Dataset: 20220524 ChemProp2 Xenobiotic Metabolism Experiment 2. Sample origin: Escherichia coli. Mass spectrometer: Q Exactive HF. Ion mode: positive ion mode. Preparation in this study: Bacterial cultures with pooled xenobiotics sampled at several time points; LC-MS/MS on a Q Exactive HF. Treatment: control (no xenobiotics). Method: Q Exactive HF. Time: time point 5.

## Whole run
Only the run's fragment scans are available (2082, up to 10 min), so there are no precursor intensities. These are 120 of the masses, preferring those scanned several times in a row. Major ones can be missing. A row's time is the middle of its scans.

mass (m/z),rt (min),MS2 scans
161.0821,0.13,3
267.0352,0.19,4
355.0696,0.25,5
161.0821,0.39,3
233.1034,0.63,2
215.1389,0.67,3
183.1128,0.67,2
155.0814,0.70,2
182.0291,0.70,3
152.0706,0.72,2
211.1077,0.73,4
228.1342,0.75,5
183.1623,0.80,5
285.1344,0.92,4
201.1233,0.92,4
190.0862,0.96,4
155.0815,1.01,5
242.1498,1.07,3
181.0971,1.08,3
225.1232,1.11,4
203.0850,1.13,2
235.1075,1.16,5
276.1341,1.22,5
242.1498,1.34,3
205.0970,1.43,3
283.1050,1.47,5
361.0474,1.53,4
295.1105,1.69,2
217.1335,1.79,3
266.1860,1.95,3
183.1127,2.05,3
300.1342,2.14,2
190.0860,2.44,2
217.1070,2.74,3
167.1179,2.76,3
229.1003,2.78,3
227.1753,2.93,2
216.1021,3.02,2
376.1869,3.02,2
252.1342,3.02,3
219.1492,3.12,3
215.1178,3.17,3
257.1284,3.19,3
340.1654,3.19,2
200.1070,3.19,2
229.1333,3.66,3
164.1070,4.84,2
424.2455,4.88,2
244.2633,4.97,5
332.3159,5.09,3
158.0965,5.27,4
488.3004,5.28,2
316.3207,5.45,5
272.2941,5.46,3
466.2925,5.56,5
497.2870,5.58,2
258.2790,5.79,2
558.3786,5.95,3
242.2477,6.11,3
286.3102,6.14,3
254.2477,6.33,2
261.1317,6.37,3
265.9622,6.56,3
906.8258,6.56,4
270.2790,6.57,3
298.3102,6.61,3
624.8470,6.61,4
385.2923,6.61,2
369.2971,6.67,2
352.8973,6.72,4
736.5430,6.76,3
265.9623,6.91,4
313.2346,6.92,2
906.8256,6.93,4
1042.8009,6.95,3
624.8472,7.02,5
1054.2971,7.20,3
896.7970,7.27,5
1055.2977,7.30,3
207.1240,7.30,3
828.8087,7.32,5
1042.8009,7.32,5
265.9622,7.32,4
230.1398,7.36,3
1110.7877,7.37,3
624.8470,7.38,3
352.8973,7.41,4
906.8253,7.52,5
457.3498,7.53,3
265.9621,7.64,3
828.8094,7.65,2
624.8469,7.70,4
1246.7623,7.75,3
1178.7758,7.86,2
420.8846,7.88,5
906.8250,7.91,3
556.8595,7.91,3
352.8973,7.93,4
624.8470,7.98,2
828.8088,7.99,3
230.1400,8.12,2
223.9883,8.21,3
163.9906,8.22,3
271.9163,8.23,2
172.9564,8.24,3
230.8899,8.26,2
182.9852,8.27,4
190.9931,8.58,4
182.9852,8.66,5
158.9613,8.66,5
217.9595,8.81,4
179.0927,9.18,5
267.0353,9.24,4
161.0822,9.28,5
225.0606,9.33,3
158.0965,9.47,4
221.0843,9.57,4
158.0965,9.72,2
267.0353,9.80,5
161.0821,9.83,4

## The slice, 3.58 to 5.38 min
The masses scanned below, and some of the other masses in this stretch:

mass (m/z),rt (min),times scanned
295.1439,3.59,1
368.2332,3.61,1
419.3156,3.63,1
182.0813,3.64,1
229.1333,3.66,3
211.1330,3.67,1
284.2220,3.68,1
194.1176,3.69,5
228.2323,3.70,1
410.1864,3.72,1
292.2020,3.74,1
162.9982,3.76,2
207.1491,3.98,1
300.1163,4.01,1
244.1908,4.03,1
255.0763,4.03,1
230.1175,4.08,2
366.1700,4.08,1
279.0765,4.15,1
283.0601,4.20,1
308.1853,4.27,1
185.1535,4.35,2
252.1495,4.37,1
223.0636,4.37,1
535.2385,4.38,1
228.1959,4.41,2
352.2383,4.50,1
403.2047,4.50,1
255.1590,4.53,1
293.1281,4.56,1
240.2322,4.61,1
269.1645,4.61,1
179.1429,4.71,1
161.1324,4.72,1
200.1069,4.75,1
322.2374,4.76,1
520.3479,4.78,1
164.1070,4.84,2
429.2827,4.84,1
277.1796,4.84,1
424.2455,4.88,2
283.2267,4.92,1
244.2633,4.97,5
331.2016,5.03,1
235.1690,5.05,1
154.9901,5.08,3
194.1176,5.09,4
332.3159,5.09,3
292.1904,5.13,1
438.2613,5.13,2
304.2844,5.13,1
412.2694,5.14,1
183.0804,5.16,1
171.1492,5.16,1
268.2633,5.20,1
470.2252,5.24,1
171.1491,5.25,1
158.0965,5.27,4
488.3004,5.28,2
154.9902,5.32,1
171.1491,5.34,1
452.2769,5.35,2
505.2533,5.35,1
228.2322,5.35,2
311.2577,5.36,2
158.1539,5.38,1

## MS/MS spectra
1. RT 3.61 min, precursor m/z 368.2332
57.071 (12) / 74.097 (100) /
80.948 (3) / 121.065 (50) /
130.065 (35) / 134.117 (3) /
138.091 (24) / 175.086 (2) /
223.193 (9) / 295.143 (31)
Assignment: Fragments with one fitting formula: 138.091 C8H12NO+, 130.065 C9H8N+, 121.065 C8H9O+. No formula scored well. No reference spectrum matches.

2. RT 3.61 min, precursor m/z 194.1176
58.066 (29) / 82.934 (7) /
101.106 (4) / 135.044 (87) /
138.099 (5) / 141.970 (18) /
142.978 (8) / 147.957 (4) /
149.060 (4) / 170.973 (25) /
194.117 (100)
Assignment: Losses from the precursor: C3H9N to 135.044. Ion formula C11H16NO2+; adduct and structure open. A better scan would help confirm this. (p = 0.98)

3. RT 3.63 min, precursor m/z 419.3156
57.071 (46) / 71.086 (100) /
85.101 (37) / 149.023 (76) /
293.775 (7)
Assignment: Fragments: 149.023 C8H5O3+, 85.101 C6H13+, 71.086 C5H11+, 57.071 C4H9+. Ion C26H43O4+, likely [M+H]+ of C26H42O4; structure open. (p = 0.98) Class: Benzene and substituted derivatives.

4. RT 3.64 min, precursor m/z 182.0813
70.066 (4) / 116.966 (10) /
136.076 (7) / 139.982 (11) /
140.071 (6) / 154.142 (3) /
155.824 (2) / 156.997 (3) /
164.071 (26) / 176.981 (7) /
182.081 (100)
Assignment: Losses from the precursor: H2O to 164.071, C2H2O to 140.071, CH2O2 to 136.076. Assigned product ions: 164.071 C9H10NO2+, 140.071 C7H10NO2+, 136.076 C8H10NO+, 70.066 C4H8N+. Best ion formula, uncertain: C9H12NO3+. (p = 0.79).
Possible structures for C9H11NO3 [M+H]+ (probability): 0.06 1-(2-amino-6-hydroxy-4-methoxyphenyl)ethanone, COc1cc(N)c(C(C)=O)c(O)c1; 0.06 CC(=O)c1c(CO)cnc(C)c1O; 0.05 3-acetyl-4-hydroxy-1,6-dimethylpyridin-2-one, CC(=O)c1c(O)cc(C)n(C)c1=O; 0.83 something else

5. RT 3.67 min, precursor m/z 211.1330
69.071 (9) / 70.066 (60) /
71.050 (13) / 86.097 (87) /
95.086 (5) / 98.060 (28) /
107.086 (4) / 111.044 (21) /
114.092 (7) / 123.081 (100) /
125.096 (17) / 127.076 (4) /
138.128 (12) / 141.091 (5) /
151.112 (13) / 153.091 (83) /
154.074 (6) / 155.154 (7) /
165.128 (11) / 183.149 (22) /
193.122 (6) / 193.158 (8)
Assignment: Losses from the precursor: CH2O2 to 165.128, C2H4O2 to 151.112. Fragments with one fitting formula: 151.112 C10H15O+, 125.096 C8H13O+, 123.081 C8H11O+, 111.044 C6H7O2+, 86.097 C5H12N+. No formula scored well. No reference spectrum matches.

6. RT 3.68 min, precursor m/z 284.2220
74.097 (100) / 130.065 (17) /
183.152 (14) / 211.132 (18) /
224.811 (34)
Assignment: Best ion formula, uncertain: C16H30NO3+. A better scan would help confirm this. (p = 0.70)

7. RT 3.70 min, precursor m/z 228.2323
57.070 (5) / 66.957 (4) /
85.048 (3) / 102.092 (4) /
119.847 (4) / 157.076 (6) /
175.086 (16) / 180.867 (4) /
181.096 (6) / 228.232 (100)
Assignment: Assigned product ions: 102.092 C5H12NO+, 57.070 C4H9+. Best ion formula, uncertain: C14H30NO+.

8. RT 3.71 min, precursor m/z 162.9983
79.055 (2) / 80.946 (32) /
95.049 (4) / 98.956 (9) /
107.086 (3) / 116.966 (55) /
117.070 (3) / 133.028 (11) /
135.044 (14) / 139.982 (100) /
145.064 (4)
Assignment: Likely inorganic or metal-containing ion. A better scan would help confirm this. (p = 0.78)

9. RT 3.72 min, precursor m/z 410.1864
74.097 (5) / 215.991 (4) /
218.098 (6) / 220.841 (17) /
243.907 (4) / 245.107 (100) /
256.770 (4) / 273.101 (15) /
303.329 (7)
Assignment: Best ion formula, uncertain: C26H24N3O2+. A better scan would help confirm this. (p = 0.73)

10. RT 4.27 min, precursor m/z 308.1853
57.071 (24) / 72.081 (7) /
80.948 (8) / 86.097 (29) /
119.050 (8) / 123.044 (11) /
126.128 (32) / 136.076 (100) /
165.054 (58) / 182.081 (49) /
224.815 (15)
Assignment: Assigned ions: 182.081 C9H12NO3+, 165.054 C9H9O3+, 136.076 C8H10NO+. Tentatively Tyr-C8:0, CCCCCCCC(=O)NC(Cc1ccc(O)cc1)C(=O)O (C17H25NO4, [M+H]+). (p = 0.69). Class: Carboxylic acids and derivatives.
Possible structures for C17H25NO4 [M+H]+ (probability): 0.69 Tyr-C8:0, CCCCCCCC(=O)NC(Cc1ccc(O)cc1)C(=O)O; 0.31 something else

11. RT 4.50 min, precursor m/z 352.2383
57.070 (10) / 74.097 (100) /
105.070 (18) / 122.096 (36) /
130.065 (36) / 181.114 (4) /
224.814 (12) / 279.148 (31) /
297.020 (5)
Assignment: Fragments with one fitting formula: 130.065 C9H8N+, 122.096 C8H12N+, 105.070 C8H9+, 57.070 C4H9+. No formula scored well. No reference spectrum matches.

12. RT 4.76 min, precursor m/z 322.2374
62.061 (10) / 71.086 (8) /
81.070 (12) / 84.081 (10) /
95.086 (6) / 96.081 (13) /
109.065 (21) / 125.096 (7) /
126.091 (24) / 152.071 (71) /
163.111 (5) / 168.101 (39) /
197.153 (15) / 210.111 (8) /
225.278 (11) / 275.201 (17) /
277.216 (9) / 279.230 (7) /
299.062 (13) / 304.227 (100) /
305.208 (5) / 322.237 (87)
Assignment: Losses from the precursor: H2O to 304.227. Assigned product ions: 304.227 C19H30NO2+, 275.201 C18H27O2+, 168.101 C9H14NO2+, 152.071 C8H10NO2+, 126.091 C7H12NO+, 109.065 C7H9O+. Ion C19H32NO3+, likely [M+H]+ of C19H31NO3; structure open. (p = 0.71)

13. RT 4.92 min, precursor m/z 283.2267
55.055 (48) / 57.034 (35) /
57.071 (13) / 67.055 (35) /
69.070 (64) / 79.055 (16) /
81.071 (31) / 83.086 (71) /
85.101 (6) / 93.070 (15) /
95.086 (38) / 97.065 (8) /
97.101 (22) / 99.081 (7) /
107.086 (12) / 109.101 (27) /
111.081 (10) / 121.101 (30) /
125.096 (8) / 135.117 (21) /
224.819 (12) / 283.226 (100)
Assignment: A weak lead: MG 14:1, C17H32O4, [M+H-H2O]+. (p = 0.55)

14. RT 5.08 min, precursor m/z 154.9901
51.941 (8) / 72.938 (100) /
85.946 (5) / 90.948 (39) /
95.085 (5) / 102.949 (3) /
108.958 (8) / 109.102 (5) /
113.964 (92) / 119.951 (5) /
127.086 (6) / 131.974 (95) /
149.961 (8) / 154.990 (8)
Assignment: Likely inorganic or metal-containing ion. (p = 0.80)

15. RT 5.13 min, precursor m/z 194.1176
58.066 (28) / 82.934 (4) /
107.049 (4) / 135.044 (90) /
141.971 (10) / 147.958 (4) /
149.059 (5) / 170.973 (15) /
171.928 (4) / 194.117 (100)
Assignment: Losses from the precursor: C3H9N to 135.044. Assigned product ions: 149.059 C9H9O2+, 135.044 C8H7O2+, 58.066 C3H8N+. Tentatively (4-carboxyphenyl)methyl-trimethylazanium, C[N+](C)(C)Cc1ccc(C(=O)O)cc1 (C11H16NO2, [M]+). (p = 0.56).
Possible structures for C11H16NO2 [M]+ (probability): 0.56 (4-carboxyphenyl)methyl-trimethylazanium, C[N+](C)(C)Cc1ccc(C(=O)O)cc1; 0.06 (3-carboxyphenyl)methyl-trimethylazanium, C[N+](C)(C)Cc1cccc(C(=O)O)c1; 0.38 something else

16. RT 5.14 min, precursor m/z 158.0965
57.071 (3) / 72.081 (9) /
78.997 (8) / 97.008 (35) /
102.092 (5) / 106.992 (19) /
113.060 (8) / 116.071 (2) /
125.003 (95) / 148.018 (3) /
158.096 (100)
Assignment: No formula scored well. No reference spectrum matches.

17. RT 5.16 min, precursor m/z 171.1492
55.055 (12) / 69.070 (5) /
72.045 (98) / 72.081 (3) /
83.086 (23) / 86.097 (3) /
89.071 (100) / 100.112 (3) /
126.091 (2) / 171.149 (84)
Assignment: Assigned ions: 89.071 C3H9N2O+, 72.045 C3H6NO+. Ion C9H19N2O+, likely [M+H]+ of C9H18N2O; structure open. (p = 0.89).
Possible structures for C9H18N2O [M+H]+ (probability): 0.28 3-Cyclohexyl-1,1-dimethylurea, CN(C)C(=O)NC1CCCCC1; 0.72 something else

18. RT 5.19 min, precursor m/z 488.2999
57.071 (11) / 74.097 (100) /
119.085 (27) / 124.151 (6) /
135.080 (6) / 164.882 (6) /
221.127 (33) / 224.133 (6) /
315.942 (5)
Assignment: Best ion formula, uncertain: C28H42NO6+. A better scan would help confirm this. (p = 0.72)

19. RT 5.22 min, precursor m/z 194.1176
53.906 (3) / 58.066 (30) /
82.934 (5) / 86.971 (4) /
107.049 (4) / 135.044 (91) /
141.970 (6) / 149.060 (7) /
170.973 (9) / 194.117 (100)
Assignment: Losses from the precursor: C3H9N to 135.044. Fragment formulas: 149.060 C9H9O2+, 135.044 C8H7O2+, 58.066 C3H8N+. Tentatively (4-carboxyphenyl)methyl-trimethylazanium, C[N+](C)(C)Cc1ccc(C(=O)O)cc1 (C11H16NO2, [M]+). (p = 0.56).
Possible structures for C11H16NO2 [M]+ (probability): 0.56 (4-carboxyphenyl)methyl-trimethylazanium, C[N+](C)(C)Cc1ccc(C(=O)O)cc1; 0.06 (3-carboxyphenyl)methyl-trimethylazanium, C[N+](C)(C)Cc1cccc(C(=O)O)c1; 0.38 something else

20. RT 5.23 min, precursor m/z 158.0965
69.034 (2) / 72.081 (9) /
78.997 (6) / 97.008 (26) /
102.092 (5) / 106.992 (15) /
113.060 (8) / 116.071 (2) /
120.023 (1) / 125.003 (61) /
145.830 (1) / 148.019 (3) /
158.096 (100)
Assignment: No formula scored well. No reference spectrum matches.

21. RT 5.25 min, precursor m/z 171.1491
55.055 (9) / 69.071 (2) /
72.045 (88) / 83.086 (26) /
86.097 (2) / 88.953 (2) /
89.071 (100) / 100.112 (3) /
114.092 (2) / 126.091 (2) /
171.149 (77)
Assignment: Fragments: 89.071 C3H9N2O+, 83.086 C6H11+, 72.045 C3H6NO+, 55.055 C4H7+. Ion C9H19N2O+, likely [M+H]+ of C9H18N2O; structure open. (p = 0.90).
Possible structures for C9H18N2O [M+H]+ (probability): 0.28 3-Cyclohexyl-1,1-dimethylurea, CN(C)C(=O)NC1CCCCC1; 0.72 something else

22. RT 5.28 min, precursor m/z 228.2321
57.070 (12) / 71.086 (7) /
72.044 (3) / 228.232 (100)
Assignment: Assigned product ions: 72.044 C3H6NO+, 71.086 C5H11+, 57.070 C4H9+. Ion C14H30NO+, likely [M+H]+ of C14H29NO; structure open. (p = 0.89).
Possible structures for C14H29NO [M+H]+ (probability): 0.47 Tetradecanamide, CCCCCCCCCCCCCC(N)=O; 0.06 NN-Dimethyllauramide, CCCCCCCCCCCC(=O)N(C)C; 0.04 1-aminotetradecan-3-one, CCCCCCCCCCCC(=O)CCN; 0.43 something else

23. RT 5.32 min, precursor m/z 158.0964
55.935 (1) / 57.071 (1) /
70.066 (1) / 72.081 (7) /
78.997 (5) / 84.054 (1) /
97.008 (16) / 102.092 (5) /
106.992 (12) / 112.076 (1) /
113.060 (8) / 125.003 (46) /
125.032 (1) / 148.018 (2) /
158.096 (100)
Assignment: Best ion formula, uncertain: C11H12N+. May be an in-source fragment.

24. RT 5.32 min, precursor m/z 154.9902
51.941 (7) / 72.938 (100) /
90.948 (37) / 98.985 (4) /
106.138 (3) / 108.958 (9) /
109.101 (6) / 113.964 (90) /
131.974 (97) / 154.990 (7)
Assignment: Likely inorganic or metal-containing ion. (p = 0.80)

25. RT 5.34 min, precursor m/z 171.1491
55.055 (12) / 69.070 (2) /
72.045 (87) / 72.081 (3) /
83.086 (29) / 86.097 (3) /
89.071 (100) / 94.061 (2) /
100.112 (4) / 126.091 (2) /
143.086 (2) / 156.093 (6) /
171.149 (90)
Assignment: Peaks explained: 100.112 C6H14N+, 89.071 C3H9N2O+, 83.086 C6H11+, 72.045 C3H6NO+, 55.055 C4H7+. Ion C9H19N2O+, likely [M+H]+ of C9H18N2O; structure open. (p = 0.89).
Possible structures for C9H18N2O [M+H]+ (probability): 0.28 3-Cyclohexyl-1,1-dimethylurea, CN(C)C(=O)NC1CCCCC1; 0.72 something else

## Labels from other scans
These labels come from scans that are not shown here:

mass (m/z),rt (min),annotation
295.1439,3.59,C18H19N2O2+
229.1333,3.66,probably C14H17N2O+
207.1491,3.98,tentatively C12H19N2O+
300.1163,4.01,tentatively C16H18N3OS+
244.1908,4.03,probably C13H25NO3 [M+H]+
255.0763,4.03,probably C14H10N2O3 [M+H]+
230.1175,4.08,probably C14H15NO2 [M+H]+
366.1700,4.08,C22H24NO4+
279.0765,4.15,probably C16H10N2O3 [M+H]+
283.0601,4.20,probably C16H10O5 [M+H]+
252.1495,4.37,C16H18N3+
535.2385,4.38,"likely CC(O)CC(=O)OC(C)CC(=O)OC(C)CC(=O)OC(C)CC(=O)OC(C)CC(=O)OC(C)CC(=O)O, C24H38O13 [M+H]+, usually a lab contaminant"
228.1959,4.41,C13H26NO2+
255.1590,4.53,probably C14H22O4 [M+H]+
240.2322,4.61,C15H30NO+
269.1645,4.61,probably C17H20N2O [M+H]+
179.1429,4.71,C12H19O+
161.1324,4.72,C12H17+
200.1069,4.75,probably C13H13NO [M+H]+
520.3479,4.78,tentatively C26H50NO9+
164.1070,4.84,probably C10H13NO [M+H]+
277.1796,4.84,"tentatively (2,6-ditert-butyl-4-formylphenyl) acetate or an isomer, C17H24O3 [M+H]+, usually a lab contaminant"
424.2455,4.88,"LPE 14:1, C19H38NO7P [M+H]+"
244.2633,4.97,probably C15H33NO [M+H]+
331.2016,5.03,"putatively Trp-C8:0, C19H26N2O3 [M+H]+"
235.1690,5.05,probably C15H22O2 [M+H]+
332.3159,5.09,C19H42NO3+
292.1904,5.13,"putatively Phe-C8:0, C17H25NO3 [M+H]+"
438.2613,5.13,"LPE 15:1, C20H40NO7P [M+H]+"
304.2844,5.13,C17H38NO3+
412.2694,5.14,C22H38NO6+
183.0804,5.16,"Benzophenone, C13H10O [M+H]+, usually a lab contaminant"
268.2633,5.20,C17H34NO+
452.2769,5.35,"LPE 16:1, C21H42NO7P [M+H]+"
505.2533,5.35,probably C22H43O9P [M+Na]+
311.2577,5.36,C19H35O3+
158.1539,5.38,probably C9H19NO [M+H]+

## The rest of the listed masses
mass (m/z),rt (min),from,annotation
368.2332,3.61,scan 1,unassigned
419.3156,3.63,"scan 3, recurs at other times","probably C26H42O4 [M+H]+ (perhaps background, or a peak's tail)"
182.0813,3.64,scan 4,tentatively C9H12NO3+
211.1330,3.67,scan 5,unassigned
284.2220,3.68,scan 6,tentatively C16H30NO3+
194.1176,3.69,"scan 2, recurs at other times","probably C11H16NO2+ (perhaps background, or a peak's tail)"
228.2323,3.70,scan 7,tentatively C14H30NO+
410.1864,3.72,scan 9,tentatively C26H24N3O2+
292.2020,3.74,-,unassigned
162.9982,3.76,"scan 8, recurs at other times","probably an inorganic or metal-containing ion (perhaps background, or a peak's tail)"
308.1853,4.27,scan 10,"tentatively Tyr-C8:0, C17H25NO4 [M+H]+"
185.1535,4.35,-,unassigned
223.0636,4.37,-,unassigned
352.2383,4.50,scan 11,unassigned
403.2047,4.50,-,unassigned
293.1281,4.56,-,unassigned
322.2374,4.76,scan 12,probably C19H31NO3 [M+H]+
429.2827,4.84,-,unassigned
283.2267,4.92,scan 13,"tentatively MG 14:1, C17H32O4 [M+H-H2O]+"
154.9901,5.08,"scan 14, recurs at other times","probably an inorganic or metal-containing ion (perhaps background, or a peak's tail)"
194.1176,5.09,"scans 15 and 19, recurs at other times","tentatively (4-carboxyphenyl)methyl-trimethylazanium, C11H16NO2 [M]+, usually a lab contaminant (perhaps background, or a peak's tail)"
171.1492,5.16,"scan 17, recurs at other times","probably C9H18N2O [M+H]+ (perhaps background, or a peak's tail)"
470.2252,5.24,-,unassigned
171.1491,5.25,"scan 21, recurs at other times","probably C9H18N2O [M+H]+ (perhaps background, or a peak's tail)"
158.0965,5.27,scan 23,tentatively C11H12N+
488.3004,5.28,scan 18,tentatively C28H42NO6+
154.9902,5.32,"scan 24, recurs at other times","probably an inorganic or metal-containing ion (perhaps background, or a peak's tail)"
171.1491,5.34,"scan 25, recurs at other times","probably C9H18N2O [M+H]+ (perhaps background, or a peak's tail)"
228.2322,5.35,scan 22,probably C14H29NO [M+H]+